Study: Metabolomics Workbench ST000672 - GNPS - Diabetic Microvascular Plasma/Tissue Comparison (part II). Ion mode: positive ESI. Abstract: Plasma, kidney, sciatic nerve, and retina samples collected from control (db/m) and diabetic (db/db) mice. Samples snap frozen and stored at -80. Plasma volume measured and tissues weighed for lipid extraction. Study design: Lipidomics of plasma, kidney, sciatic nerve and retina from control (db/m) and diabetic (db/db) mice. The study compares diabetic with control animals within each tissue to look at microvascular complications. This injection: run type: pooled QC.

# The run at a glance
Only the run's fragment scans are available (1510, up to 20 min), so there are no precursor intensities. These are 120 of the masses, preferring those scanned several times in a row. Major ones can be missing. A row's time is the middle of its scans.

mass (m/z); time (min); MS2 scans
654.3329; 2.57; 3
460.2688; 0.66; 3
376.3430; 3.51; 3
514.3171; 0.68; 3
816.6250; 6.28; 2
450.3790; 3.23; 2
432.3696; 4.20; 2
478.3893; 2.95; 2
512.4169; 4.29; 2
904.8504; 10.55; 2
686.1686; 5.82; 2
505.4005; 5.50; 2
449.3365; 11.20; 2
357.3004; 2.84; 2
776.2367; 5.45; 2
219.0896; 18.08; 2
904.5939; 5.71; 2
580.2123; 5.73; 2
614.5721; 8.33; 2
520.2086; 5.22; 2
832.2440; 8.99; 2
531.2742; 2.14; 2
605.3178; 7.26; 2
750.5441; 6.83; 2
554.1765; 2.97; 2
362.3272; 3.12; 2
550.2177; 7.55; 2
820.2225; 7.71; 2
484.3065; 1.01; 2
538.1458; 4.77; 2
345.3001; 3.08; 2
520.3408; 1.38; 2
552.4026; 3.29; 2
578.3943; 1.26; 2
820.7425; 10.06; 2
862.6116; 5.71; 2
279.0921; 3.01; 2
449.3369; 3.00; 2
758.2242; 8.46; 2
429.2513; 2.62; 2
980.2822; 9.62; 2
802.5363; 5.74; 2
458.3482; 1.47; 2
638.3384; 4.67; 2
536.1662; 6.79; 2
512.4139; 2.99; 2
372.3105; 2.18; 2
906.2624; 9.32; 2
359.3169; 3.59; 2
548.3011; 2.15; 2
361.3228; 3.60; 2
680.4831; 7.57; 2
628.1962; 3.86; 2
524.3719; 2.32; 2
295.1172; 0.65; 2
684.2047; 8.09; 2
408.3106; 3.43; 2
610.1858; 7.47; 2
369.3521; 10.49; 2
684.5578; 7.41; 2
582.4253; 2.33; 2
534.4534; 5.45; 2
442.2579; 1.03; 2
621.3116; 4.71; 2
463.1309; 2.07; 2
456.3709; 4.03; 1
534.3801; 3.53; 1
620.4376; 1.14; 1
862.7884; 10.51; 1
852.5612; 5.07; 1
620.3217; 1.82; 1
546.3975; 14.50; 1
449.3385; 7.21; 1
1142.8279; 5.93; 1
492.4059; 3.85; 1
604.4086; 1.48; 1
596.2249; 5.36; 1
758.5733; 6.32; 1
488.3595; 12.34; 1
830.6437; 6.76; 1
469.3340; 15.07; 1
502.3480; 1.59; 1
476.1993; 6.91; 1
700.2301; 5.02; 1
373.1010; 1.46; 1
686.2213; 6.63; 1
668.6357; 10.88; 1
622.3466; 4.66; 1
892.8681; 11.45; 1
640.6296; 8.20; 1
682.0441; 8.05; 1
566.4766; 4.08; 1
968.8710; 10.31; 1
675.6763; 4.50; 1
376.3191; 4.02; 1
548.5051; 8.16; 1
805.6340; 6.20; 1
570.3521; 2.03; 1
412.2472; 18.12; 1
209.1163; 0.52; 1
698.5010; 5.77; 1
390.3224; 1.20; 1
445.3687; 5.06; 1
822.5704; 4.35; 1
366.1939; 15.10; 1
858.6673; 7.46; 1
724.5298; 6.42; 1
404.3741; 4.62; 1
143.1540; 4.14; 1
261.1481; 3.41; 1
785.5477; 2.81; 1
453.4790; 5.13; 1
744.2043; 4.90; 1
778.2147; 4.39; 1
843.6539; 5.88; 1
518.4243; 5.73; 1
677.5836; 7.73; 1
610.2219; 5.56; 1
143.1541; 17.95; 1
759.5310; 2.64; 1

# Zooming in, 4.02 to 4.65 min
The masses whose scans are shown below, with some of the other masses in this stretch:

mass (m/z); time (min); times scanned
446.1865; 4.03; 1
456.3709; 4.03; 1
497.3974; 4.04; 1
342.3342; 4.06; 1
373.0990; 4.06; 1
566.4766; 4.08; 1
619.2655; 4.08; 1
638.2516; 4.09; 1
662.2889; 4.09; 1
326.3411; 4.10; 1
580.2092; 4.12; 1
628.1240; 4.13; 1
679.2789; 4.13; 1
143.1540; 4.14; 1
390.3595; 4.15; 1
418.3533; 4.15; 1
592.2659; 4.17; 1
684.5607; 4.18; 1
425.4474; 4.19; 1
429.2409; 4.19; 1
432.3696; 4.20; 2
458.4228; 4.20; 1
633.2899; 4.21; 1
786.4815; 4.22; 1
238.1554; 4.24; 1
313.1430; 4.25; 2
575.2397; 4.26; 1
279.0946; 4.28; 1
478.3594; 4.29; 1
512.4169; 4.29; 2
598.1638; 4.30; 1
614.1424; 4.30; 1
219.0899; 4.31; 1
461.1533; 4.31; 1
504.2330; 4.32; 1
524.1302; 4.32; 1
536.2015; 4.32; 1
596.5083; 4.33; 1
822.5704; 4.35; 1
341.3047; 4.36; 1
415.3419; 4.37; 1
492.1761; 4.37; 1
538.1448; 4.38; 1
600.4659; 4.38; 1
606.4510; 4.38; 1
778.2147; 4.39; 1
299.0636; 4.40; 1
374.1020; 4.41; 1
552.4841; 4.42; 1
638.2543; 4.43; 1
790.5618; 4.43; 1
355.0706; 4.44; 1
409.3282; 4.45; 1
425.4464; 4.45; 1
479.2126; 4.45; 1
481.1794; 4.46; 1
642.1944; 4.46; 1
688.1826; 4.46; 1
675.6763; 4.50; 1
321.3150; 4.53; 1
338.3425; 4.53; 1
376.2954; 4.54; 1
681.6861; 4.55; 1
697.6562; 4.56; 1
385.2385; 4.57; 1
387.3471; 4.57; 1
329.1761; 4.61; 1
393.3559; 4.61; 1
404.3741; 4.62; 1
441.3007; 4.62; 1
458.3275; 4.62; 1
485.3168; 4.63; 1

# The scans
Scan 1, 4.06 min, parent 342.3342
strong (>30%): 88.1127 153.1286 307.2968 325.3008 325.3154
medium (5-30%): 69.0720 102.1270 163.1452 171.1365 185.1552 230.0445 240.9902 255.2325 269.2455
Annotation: Losses from the precursor: H2O + NH3 to 307.2968. By mass alone: 88.1127 C5H14N+. Formula: undetermined. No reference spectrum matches.

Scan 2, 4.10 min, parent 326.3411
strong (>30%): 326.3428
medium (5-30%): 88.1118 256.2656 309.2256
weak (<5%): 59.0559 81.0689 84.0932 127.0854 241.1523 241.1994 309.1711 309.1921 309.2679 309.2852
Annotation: Likely formula C21H43NO ([M+H]+, ion C21H44NO+).
Assigned peaks: 88.1118: C5H14N+; 256.2656: C16H34NO+ loss of C5H10; 326.3428: C21H44NO+ precursor

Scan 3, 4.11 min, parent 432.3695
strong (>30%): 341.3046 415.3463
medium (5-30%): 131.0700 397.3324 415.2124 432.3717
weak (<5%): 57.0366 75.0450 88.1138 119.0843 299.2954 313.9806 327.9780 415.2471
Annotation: Tentative composition C24H50NO5+.
Assigned peaks: 75.0450: C3H7O2+; 131.0700: C6H11O3+; 341.3046: C21H41O3+ loss of C3H9NO2; 397.3324: C24H45O4+ loss of H2O + NH3; 415.3463: C24H47O5+ loss of NH3; 432.3717: C24H50NO5+ precursor

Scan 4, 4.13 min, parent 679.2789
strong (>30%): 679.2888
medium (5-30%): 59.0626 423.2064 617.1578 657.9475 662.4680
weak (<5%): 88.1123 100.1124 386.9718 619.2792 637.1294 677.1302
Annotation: By mass alone: 100.1124 C6H14N+, 88.1123 C5H14N+. Formula: undetermined. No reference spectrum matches.

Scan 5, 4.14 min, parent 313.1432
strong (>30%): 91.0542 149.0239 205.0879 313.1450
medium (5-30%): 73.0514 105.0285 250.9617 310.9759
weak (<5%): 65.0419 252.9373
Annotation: [M+H]+ of C19H20O4; probably Benzyl butyl phthalate, CCCCOC(=O)c1ccccc1C(=O)OCc1ccccc1 or a near isomer. Class: Benzene and substituted derivatives.
Assigned peaks: 91.0542: C7H7+; 149.0239: C8H5O3+; 205.0879: C12H13O3+; 313.1450: C19H21O4+ precursor
Possible structures for C19H20O4 [M+H]+ (probability): Benzyl butyl phthalate, CCCCOC(=O)c1ccccc1C(=O)OCc1ccccc1 0.44; other 0.56

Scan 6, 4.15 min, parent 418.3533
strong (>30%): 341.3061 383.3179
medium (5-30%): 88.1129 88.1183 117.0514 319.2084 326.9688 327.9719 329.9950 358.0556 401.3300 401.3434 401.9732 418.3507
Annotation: Losses from the precursor: H2O + NH3 to 383.3179. Tentative formulas, best first: C23H48NO5+, score 0.79. Assuming C23H48NO5+: fragment formulas: 401.3300 C23H45O5+, 383.3179 C23H43O4+, 341.3061 C21H41O3+. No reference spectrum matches.

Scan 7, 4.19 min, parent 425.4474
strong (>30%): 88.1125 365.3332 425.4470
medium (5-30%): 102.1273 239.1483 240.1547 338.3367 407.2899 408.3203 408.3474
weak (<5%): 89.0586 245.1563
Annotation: By mass alone: 102.1273 C6H16N+, 88.1125 C5H14N+. Formula: undetermined. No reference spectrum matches.

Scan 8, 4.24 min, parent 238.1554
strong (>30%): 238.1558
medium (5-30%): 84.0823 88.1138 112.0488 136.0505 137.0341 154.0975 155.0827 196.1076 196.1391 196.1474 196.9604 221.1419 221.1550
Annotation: Losses from the precursor: C3H6 to 196.1076. Formula: undetermined. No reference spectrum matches.

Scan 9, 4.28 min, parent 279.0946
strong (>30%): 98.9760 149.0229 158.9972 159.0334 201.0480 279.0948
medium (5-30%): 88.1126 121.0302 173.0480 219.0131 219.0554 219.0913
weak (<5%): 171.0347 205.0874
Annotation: Composition C18H16OP+; not identified further. Some main peaks are unassigned, so the spectrum may be mixed.

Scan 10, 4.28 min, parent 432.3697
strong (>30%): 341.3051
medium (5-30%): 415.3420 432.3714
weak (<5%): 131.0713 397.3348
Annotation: Likely formula C24H46O5 ([M+NH4]+, ion C24H50NO5+).
Assigned peaks: 341.3051: C21H41O3+ loss of C3H9NO2; 415.3420: C24H47O5+ loss of NH3; 432.3714: C24H50NO5+ precursor

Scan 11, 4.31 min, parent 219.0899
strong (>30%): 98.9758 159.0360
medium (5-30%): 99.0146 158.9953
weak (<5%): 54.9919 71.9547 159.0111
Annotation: Likely metal adduct ion.

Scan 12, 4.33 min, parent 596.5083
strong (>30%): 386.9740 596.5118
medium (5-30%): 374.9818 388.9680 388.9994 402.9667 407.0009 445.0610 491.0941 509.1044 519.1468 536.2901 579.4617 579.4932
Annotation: Tentative composition C32H70NO8+. A better scan would help confirm this. Some main peaks are unassigned, so the spectrum may be mixed.

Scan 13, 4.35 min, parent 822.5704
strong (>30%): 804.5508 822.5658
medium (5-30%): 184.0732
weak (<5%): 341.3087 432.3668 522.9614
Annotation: Tentative composition C46H81NO9P+. A better scan would help confirm this.

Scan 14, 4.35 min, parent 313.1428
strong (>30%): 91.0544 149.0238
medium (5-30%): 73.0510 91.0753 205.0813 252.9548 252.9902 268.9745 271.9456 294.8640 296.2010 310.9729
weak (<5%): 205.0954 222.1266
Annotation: [M+H]+ of C19H20O4: Benzyl butyl phthalate, CCCCOC(=O)c1ccccc1C(=O)OCc1ccccc1, or an isomer much like it.
Assigned peaks: 91.0544: C7H7+; 91.0753: C4H11O2+; 149.0238: C8H5O3+
Possible structures for C19H20O4 [M+H]+ (probability): Benzyl butyl phthalate, CCCCOC(=O)c1ccccc1C(=O)OCc1ccccc1 0.45; other 0.55

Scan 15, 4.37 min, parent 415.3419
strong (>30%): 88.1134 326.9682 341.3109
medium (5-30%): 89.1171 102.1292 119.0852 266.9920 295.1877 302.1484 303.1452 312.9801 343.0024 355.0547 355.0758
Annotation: By mass alone: 102.1292 C6H16N+, 88.1134 C5H14N+. Formula: undetermined. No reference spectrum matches.

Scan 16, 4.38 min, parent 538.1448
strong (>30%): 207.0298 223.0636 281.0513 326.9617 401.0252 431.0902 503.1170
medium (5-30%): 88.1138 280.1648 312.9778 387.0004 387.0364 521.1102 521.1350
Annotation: Likely siloxane background ion. A better scan would help confirm this.

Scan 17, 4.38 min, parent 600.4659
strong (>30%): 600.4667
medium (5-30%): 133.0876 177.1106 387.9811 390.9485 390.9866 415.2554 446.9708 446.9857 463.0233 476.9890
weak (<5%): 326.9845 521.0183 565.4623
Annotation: Tentative composition C30H66NO10+. A better scan would help confirm this.

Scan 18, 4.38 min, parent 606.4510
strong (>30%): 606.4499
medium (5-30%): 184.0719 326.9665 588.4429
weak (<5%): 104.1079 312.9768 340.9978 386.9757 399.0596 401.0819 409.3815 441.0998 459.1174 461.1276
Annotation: Tentative composition C32H65NO7P+.

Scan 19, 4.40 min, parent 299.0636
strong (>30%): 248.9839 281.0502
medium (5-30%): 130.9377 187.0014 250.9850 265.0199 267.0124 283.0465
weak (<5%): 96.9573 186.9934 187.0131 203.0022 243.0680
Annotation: Likely siloxane background ion.

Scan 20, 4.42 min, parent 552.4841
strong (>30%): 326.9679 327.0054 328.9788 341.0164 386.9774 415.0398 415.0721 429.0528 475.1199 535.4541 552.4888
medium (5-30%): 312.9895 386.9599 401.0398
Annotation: Composition C30H66NO7+; not identified further. A better scan would help confirm this. Some main peaks are unassigned, so the spectrum may be mixed.

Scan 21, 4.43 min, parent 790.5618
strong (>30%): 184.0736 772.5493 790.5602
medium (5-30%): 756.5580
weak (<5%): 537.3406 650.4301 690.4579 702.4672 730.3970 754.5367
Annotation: Tentative composition C42H81NO10P+.
Assigned peaks: 184.0736: C5H15NO4P+; 754.5367: C42H77NO8P+ loss of 2 H2O; 772.5493: C42H79NO9P+ loss of H2O; 790.5602: C42H81NO10P+ precursor

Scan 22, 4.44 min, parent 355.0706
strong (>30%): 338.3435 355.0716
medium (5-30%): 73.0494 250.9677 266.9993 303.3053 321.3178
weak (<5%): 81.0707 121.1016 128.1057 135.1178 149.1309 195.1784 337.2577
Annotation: Likely siloxane background ion. A better scan would help confirm this.

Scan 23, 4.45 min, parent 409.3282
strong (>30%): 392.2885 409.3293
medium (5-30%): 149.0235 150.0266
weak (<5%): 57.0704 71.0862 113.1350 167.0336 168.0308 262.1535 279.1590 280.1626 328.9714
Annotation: Tentative composition C23H46NaO4+. This ion alone may not settle the call.

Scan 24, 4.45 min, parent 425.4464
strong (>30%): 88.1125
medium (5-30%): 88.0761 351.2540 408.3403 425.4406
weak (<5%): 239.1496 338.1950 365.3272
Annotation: By mass alone: 88.1125 C5H14N+, 88.0761 C4H10NO+. Formula: undetermined. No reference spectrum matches.

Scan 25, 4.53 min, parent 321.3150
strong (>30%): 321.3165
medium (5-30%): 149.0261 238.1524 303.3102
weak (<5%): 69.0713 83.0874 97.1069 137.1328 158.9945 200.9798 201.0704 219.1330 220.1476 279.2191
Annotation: Tentative composition C22H41O+. A better scan would help confirm this.

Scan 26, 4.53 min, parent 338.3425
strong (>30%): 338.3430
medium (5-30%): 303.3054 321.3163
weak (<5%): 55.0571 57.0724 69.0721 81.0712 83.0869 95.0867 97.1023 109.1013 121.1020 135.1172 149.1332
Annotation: FA 22:1 amide, C22H43NO, [M+H]+ (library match).
Assigned peaks: 81.0712: C6H9+; 83.0869: C6H11+; 95.0867: C7H11+; 97.1023: C7H13+; 109.1013: C8H13+; 121.1020: C9H13+; 135.1172: C10H15+; 149.1332: C11H17+; 303.3054: C22H39+ loss of H2O + NH3; 321.3163: C22H41O+ loss of NH3; 338.3430: C22H44NO+ precursor

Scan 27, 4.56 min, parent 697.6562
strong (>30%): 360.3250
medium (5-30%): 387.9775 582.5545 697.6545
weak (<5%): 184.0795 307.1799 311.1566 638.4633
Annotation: Elutes with scan 26, and together they fit one molecule, C22H43NO, as [M+H]+ there and [2M+Na]+ here. That would make the ion C44H86N2NaO2+.
Assigned peaks: 360.3250: C22H43NNaO+; 697.6545: C44H86N2NaO2+ precursor

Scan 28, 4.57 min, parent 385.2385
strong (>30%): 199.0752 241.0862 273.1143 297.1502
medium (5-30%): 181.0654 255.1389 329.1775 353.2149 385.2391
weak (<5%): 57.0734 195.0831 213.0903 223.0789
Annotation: Composition C24H33O4+; not identified further.
Assigned peaks: 181.0654: C13H9O+; 199.0752: C13H11O2+; 241.0862: C15H13O3+; 255.1389: C17H19O2+; 273.1143: C16H17O4+; 297.1502: C19H21O3+ loss of C5H12O; 329.1775: C20H25O4+ loss of C4H8; 353.2149: C23H29O3+ loss of CH4O; 385.2391: C24H33O4+ precursor

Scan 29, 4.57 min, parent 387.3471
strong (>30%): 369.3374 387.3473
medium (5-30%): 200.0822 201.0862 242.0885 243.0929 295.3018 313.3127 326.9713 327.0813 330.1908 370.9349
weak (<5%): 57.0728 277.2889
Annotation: Losses from the precursor: H2O to 369.3374. Tentative formulas, best first: C23H47O4+, score 0.91. The first would be C23H46O4 as [M+H]+. Assuming C23H47O4+: fragment formulas: 369.3374 C23H45O3+, 313.3127 C20H41O2+, 295.3018 C20H39O+, 277.2889 C20H37+. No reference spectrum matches.

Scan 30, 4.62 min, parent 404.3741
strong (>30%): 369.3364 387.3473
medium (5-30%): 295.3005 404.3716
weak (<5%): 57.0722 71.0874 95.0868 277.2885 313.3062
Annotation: A weak lead: MG 20:0, C23H46O4, [M+NH4]+.
Assigned peaks: 295.3005: C20H39O+; 369.3364: C23H45O3+ loss of H2O + NH3; 387.3473: C23H47O4+ loss of NH3; 404.3716: C23H50NO4+ precursor

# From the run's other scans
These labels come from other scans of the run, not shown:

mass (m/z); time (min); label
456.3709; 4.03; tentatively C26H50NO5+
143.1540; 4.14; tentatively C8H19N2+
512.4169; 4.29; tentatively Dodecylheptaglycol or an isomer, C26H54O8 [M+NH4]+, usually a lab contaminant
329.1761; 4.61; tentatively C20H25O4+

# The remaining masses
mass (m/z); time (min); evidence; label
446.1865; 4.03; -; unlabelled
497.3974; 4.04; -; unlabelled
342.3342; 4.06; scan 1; unlabelled
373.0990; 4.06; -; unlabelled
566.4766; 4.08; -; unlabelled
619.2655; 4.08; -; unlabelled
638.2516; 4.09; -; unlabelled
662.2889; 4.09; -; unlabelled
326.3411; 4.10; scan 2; probably C21H43NO [M+H]+
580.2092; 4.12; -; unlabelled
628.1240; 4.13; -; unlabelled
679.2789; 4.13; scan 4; unlabelled
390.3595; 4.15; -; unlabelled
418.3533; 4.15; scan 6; unlabelled
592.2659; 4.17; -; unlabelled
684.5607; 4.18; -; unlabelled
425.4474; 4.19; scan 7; unlabelled
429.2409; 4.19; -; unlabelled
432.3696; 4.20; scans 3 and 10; probably C24H46O5 [M+NH4]+
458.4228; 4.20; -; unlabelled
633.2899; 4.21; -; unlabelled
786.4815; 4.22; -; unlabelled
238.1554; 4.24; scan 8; unlabelled
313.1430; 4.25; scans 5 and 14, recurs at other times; likely Benzyl butyl phthalate or an isomer, C19H20O4 [M+H]+, usually a lab contaminant (perhaps background, or a peak's tail)
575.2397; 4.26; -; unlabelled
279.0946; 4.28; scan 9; probably C18H16OP+ (the spectrum may be mixed)
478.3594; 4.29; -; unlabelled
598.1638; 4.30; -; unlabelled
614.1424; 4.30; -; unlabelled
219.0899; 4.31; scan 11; probably a metal adduct ion
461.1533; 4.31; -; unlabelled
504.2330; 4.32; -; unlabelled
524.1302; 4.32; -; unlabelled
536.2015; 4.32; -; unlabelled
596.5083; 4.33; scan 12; tentatively C32H70NO8+ (the spectrum may be mixed)
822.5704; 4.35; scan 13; tentatively C46H81NO9P+
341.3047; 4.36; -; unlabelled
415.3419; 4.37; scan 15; unlabelled
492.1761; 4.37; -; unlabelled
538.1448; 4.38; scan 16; probably a siloxane background ion
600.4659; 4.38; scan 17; tentatively C30H66NO10+
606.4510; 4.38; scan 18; tentatively C32H65NO7P+
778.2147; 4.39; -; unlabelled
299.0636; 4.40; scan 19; probably a siloxane background ion
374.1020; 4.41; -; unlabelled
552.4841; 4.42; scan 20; probably C30H66NO7+ (the spectrum may be mixed)
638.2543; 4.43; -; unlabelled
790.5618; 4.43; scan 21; tentatively C42H81NO10P+
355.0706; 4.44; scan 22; probably a siloxane background ion
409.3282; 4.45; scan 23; tentatively C23H46NaO4+
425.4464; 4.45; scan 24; unlabelled
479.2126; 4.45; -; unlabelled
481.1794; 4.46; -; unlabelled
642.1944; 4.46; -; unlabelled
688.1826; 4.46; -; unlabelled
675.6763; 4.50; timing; probably [2M+H]+ of the molecule that gives 338.3425 (putatively FA 22:1 amide), usually a lab contaminant
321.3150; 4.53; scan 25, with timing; probably [M+H-NH3]+ of the molecule that gives 338.3425 (putatively FA 22:1 amide), usually a lab contaminant
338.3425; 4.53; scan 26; putatively FA 22:1 amide, C22H43NO [M+H]+, usually a lab contaminant
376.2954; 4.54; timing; probably [M+K]+ of the molecule that gives 338.3425 (putatively FA 22:1 amide), usually a lab contaminant
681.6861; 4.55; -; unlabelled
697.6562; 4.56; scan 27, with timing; probably [2M+Na]+ of the molecule that gives 338.3425 (putatively FA 22:1 amide), usually a lab contaminant
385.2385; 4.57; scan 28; C24H33O4+
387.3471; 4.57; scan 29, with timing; probably [M+H]+ of the molecule that gives 404.3741 (tentatively MG 20:0)
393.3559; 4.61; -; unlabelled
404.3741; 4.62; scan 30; tentatively MG 20:0, C23H46O4 [M+NH4]+
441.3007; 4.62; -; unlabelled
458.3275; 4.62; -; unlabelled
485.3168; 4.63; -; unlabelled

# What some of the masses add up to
- At 4.53 min, 5 masses probably come from one molecule, putatively FA 22:1 amide (C22H43NO), usually a lab contaminant: 338.3425 [M+H]+, 376.2954 [M+K]+, 675.6763 [2M+H]+, 697.6562 [2M+Na]+ and 321.3150 [M+H-NH3]+.
- At 4.62 min, 2 masses probably come from one molecule, tentatively MG 20:0 (C23H46O4): 404.3741 [M+NH4]+ and 387.3471 [M+H]+.